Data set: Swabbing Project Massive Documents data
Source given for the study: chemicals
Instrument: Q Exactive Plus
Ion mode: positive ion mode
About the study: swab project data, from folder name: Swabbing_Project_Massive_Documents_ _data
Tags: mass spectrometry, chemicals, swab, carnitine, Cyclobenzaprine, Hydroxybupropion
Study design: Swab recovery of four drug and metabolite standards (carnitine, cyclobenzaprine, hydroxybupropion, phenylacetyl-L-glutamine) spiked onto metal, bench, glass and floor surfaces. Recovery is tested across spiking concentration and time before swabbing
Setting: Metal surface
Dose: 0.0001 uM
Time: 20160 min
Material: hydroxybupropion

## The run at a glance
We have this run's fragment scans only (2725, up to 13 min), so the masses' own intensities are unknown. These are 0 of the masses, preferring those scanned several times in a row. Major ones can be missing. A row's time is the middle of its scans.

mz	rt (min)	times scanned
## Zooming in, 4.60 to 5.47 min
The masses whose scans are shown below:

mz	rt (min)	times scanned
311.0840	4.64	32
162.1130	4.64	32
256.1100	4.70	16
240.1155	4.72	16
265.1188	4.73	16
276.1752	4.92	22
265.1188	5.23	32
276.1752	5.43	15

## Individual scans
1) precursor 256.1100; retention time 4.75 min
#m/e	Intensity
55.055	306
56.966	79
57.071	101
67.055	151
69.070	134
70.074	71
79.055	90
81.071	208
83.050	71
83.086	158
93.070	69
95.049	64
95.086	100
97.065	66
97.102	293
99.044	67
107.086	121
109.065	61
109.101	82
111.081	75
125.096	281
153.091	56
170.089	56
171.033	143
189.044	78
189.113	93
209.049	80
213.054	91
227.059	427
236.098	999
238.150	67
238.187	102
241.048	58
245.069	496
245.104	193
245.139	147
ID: Best ion formula, uncertain: C13H19ClNO2+. This scan alone may not settle the call.

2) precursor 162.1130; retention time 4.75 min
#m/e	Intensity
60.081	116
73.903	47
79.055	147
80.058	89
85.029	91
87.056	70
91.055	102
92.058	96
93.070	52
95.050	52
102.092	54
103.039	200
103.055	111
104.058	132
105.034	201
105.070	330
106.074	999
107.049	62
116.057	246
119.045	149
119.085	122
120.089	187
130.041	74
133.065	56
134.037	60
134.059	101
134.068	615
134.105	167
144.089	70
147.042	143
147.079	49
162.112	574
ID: Composition C7H16NO3+; not identified further. This scan alone may not settle the call. Some main peaks are unassigned, so the spectrum may be mixed.

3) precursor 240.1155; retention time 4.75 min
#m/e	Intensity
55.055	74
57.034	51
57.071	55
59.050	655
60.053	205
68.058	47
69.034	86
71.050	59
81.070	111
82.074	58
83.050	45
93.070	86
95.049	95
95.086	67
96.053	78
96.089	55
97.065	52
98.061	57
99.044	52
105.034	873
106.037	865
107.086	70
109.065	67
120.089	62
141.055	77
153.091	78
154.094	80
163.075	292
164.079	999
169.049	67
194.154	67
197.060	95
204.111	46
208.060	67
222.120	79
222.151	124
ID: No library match. No formula scored well. Fragments with one fitting formula: 107.086 C8H11+, 95.086 C7H11+, 93.070 C7H9+, 81.070 C6H9+, 71.050 C4H7O+, 69.034 C4H5O+, 59.050 C3H7O+, 57.071 C4H9+, 57.034 C3H5O+, 55.055 C4H7+.

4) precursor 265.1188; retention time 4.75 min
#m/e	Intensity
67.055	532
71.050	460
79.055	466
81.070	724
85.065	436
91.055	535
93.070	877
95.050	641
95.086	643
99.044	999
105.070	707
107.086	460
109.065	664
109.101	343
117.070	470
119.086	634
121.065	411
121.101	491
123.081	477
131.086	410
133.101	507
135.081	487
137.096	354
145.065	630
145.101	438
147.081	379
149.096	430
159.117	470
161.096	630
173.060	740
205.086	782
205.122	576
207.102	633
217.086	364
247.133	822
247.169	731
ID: Best ion formula, uncertain: C13H17N2O4+. Confidence 0.60.
Peak formulas, by exact mass: 67.055 C5H7+; 71.050 C4H7O+; 79.055 C6H7+; 81.070 C6H9+; 85.065 C5H9O+; 91.055 C7H7+; 93.070 C7H9+; 95.050 C6H7O+; 95.086 C7H11+; 99.044 C5H7O2+; 105.070 C8H9+; 107.086 C8H11+; 109.065 C7H9O+; 109.101 C8H13+; 117.070 C9H9+; 119.086 C9H11+; 121.065 C8H9O+; 123.081 C8H11O+; 131.086 C10H11+; 133.101 C10H13+; 137.096 C9H13O+; 145.065 C10H9O+; 145.101 C11H13+; 147.081 C10H11O+; 149.096 C10H13O+; 159.117 C12H15+; 161.096 C11H13O+; 173.060 C11H9O2+ loss of C2H8N2O2; 205.086 C12H13O3+ loss of CH4N2O; 207.102 C12H15O3+ loss of CH2N2O

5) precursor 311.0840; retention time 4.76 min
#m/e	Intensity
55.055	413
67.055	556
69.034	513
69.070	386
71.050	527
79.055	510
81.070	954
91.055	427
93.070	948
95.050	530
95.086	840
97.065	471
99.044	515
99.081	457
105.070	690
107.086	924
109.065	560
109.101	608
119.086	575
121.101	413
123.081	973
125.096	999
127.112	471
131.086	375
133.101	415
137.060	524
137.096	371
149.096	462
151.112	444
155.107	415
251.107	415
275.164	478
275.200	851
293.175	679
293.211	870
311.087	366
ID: Best ion formula, uncertain: C12H15N4O4S+. This scan alone may not settle the call. Confidence 0.50.
Peak formulas, by exact mass: 55.055 C4H7+; 67.055 C5H7+; 69.034 C4H5O+; 69.070 C5H9+; 71.050 C4H7O+; 79.055 C6H7+; 81.070 C6H9+; 91.055 C7H7+; 93.070 C7H9+; 95.050 C6H7O+; 95.086 C7H11+; 97.065 C6H9O+; 99.044 C5H7O2+; 99.081 C6H11O+; 105.070 C8H9+; 107.086 C8H11+; 109.065 C7H9O+; 109.101 C8H13+; 119.086 C9H11+; 123.081 C8H11O+; 125.096 C8H13O+; 131.086 C10H11+; 133.101 C10H13+; 137.060 C8H9O2+; 137.096 C9H13O+; 149.096 C10H13O+; 151.112 C10H15O+; 155.107 C9H15O2+
Candidates for C12H14N4O4S [M+H]+, with the chance of each: Sulfadimethoxine, COc1cc(NS(=O)(=O)c2ccc(N)cc2)nc(OC)n1 17%; Sulfadoxine, COc1ncnc(NS(=O)(=O)c2ccc(N)cc2)c1OC 5%; not listed 78%

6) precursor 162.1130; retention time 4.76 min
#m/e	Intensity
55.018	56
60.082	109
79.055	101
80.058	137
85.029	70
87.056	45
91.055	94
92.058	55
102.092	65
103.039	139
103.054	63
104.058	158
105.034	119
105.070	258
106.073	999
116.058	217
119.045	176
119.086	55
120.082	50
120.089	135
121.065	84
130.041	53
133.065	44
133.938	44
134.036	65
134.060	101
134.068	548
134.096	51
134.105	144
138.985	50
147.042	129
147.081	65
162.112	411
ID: Composition C7H16NO3+; not identified further. This scan alone may not settle the call. Some main peaks are unassigned, so the spectrum may be mixed.

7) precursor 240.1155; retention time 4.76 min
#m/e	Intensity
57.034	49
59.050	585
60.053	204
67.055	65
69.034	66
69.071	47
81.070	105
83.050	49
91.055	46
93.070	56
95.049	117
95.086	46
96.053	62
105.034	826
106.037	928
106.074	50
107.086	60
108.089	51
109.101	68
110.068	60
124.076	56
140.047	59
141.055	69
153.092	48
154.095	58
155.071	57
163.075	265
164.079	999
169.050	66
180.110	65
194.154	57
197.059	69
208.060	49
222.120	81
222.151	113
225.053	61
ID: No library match. No formula scored well. Fragments with one fitting formula: 109.101 C8H13+, 107.086 C8H11+, 93.070 C7H9+, 81.070 C6H9+, 69.034 C4H5O+, 67.055 C5H7+, 59.050 C3H7O+.

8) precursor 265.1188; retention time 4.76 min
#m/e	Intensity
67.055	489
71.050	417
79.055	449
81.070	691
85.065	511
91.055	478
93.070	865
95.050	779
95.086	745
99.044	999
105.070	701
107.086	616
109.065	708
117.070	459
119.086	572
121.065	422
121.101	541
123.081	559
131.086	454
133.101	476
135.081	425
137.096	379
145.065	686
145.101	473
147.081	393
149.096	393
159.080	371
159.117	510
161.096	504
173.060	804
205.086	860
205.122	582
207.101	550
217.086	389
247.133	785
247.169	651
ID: Best ion formula, uncertain: C13H17N2O4+. Confidence 0.60.
Peak formulas, by exact mass: 67.055 C5H7+; 71.050 C4H7O+; 79.055 C6H7+; 81.070 C6H9+; 85.065 C5H9O+; 91.055 C7H7+; 93.070 C7H9+; 95.050 C6H7O+; 95.086 C7H11+; 99.044 C5H7O2+; 105.070 C8H9+; 107.086 C8H11+; 109.065 C7H9O+; 117.070 C9H9+; 119.086 C9H11+; 121.065 C8H9O+; 123.081 C8H11O+; 131.086 C10H11+; 133.101 C10H13+; 137.096 C9H13O+; 145.065 C10H9O+; 145.101 C11H13+; 147.081 C10H11O+; 149.096 C10H13O+; 159.080 C11H11O+; 159.117 C12H15+; 161.096 C11H13O+; 173.060 C11H9O2+ loss of C2H8N2O2; 205.086 C12H13O3+ loss of CH4N2O; 207.101 C12H15O3+ loss of CH2N2O

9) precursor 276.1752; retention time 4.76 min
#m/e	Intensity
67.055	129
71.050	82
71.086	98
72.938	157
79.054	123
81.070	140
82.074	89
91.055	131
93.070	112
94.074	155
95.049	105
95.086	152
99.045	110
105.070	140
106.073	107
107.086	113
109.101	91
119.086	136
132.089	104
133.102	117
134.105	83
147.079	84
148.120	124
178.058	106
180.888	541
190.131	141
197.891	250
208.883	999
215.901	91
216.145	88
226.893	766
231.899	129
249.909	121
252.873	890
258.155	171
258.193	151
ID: Best ion formula, uncertain: C20H22N+. This scan alone may not settle the call. Some main peaks are unassigned, so the spectrum may be mixed.

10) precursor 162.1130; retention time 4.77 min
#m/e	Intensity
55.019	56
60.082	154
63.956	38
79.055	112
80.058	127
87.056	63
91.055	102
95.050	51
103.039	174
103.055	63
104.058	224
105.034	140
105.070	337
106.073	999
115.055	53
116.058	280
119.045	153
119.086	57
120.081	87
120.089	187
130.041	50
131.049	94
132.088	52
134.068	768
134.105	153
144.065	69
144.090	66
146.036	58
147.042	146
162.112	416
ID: Composition C7H16NO3+; not identified further. This scan alone may not settle the call. Some main peaks are unassigned, so the spectrum may be mixed.

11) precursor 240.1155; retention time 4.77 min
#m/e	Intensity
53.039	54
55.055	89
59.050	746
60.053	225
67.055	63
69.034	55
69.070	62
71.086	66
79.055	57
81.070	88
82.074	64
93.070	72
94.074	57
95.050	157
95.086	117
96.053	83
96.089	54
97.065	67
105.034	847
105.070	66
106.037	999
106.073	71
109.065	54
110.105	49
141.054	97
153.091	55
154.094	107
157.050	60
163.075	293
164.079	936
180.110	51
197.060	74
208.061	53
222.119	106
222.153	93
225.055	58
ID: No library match. No formula scored well. Fragments with one fitting formula: 105.070 C8H9+, 95.086 C7H11+, 93.070 C7H9+, 81.070 C6H9+, 79.055 C6H7+, 71.086 C5H11+, 69.070 C5H9+, 69.034 C4H5O+, 67.055 C5H7+, 59.050 C3H7O+, 55.055 C4H7+, 53.039 C4H5+.

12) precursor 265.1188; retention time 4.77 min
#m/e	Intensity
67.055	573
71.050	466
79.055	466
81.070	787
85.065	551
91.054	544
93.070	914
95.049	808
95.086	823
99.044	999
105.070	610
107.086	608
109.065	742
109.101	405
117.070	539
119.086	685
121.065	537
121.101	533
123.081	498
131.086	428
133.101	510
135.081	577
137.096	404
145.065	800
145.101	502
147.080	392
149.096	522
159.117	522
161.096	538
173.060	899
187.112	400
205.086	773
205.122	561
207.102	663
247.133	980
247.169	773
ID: Best ion formula, uncertain: C13H17N2O4+. Confidence 0.60.
Peak formulas, by exact mass: 67.055 C5H7+; 71.050 C4H7O+; 79.055 C6H7+; 81.070 C6H9+; 85.065 C5H9O+; 91.054 C7H7+; 93.070 C7H9+; 95.049 C6H7O+; 95.086 C7H11+; 99.044 C5H7O2+; 105.070 C8H9+; 107.086 C8H11+; 109.065 C7H9O+; 109.101 C8H13+; 117.070 C9H9+; 119.086 C9H11+; 121.065 C8H9O+; 123.081 C8H11O+; 131.086 C10H11+; 133.101 C10H13+; 137.096 C9H13O+; 145.065 C10H9O+; 145.101 C11H13+; 147.080 C10H11O+; 149.096 C10H13O+; 159.117 C12H15+; 161.096 C11H13O+; 173.060 C11H9O2+ loss of C2H8N2O2; 205.086 C12H13O3+ loss of CH4N2O; 207.102 C12H15O3+ loss of CH2N2O

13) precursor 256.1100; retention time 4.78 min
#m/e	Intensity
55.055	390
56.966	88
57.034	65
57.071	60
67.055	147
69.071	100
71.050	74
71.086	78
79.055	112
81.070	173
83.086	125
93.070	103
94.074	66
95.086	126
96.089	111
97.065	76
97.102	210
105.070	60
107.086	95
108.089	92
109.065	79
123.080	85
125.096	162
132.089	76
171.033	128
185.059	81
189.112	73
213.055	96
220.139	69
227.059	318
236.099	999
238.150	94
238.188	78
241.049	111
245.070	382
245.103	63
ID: Best ion formula, uncertain: C13H19ClNO2+. This scan alone may not settle the call.

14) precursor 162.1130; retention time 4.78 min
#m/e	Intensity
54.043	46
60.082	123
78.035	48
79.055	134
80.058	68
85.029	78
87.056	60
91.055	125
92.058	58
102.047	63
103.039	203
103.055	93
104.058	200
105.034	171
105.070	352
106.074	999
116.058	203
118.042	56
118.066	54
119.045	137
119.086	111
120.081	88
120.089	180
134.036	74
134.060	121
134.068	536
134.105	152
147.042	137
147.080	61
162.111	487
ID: Composition C7H16NO3+; not identified further. This scan alone may not settle the call. Some main peaks are unassigned, so the spectrum may be mixed.

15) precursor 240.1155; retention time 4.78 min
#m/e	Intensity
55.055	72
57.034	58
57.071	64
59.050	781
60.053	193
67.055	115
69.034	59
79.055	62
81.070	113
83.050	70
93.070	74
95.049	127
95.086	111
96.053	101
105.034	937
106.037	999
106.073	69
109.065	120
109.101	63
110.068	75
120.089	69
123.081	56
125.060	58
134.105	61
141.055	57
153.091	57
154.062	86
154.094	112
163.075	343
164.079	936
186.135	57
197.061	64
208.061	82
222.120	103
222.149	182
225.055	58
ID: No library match. No formula scored well. Fragments with one fitting formula: 109.101 C8H13+, 95.086 C7H11+, 93.070 C7H9+, 81.070 C6H9+, 79.055 C6H7+, 69.034 C4H5O+, 67.055 C5H7+, 59.050 C3H7O+, 57.071 C4H9+, 57.034 C3H5O+, 55.055 C4H7+.

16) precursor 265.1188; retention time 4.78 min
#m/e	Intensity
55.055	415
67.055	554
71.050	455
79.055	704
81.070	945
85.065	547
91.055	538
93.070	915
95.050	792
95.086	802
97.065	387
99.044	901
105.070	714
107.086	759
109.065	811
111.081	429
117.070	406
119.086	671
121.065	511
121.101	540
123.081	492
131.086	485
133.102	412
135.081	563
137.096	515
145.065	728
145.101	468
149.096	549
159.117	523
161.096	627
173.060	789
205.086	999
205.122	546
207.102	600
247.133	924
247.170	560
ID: Best ion formula, uncertain: C13H17N2O4+. Confidence 0.60.
Peak formulas, by exact mass: 55.055 C4H7+; 67.055 C5H7+; 71.050 C4H7O+; 79.055 C6H7+; 81.070 C6H9+; 85.065 C5H9O+; 91.055 C7H7+; 93.070 C7H9+; 95.050 C6H7O+; 95.086 C7H11+; 97.065 C6H9O+; 99.044 C5H7O2+; 105.070 C8H9+; 107.086 C8H11+; 109.065 C7H9O+; 111.081 C7H11O+; 117.070 C9H9+; 119.086 C9H11+; 121.065 C8H9O+; 123.081 C8H11O+; 131.086 C10H11+; 133.102 C10H13+; 137.096 C9H13O+; 145.065 C10H9O+; 145.101 C11H13+; 149.096 C10H13O+; 159.117 C12H15+; 161.096 C11H13O+; 173.060 C11H9O2+ loss of C2H8N2O2; 205.086 C12H13O3+ loss of CH4N2O; 207.102 C12H15O3+ loss of CH2N2O

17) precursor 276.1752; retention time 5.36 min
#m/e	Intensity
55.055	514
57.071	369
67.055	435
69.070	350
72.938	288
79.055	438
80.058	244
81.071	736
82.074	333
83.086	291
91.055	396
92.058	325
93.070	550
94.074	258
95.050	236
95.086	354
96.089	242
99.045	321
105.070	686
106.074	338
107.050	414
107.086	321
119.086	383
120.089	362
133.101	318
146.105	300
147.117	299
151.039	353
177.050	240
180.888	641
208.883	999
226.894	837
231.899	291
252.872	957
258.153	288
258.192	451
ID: Best ion formula, uncertain: C20H22N+. This scan alone may not settle the call.

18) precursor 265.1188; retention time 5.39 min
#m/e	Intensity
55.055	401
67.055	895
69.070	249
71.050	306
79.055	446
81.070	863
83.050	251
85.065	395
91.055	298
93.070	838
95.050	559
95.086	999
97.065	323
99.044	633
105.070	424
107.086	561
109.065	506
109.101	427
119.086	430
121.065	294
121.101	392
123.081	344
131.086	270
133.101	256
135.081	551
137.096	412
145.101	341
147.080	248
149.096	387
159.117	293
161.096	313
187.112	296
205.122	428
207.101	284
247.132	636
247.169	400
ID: Best ion formula, uncertain: C13H17N2O4+. This scan alone may not settle the call. Confidence 0.83.
Peak formulas, by exact mass: 55.055 C4H7+; 67.055 C5H7+; 69.070 C5H9+; 71.050 C4H7O+; 79.055 C6H7+; 81.070 C6H9+; 83.050 C5H7O+; 85.065 C5H9O+; 91.055 C7H7+; 93.070 C7H9+; 95.050 C6H7O+; 95.086 C7H11+; 97.065 C6H9O+; 99.044 C5H7O2+; 105.070 C8H9+; 107.086 C8H11+; 109.065 C7H9O+; 109.101 C8H13+; 119.086 C9H11+; 121.065 C8H9O+; 123.081 C8H11O+; 131.086 C10H11+; 133.101 C10H13+; 137.096 C9H13O+; 145.101 C11H13+; 147.080 C10H11O+; 149.096 C10H13O+; 159.117 C12H15+; 161.096 C11H13O+; 207.101 C12H15O3+ loss of CH2N2O
Candidates for C13H16N2O4 [M+H]+, with the chance of each: Phenylacetylglutamine, NC(=O)CCC(NC(=O)Cc1ccccc1)C(=O)O 17%; not listed 83%

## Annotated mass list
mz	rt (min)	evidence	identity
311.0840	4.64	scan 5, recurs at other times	tentatively C12H15N4O4S+ (perhaps background, or a peak's tail)
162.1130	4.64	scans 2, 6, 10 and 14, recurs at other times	probably C7H16NO3+ (the spectrum may be mixed) (perhaps background, or a peak's tail)
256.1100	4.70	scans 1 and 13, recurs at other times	tentatively C13H19ClNO2+ (perhaps background, or a peak's tail)
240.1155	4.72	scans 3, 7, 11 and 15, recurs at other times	unlabelled (perhaps background, or a peak's tail)
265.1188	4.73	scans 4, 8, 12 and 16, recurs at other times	tentatively C13H17N2O4+ (perhaps background, or a peak's tail)
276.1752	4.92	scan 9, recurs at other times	tentatively C20H22N+ (the spectrum may be mixed) (perhaps background, or a peak's tail)
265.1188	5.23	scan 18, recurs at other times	tentatively C13H17N2O4+ (perhaps background, or a peak's tail)
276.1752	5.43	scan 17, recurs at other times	tentatively C20H22N+ (perhaps background, or a peak's tail)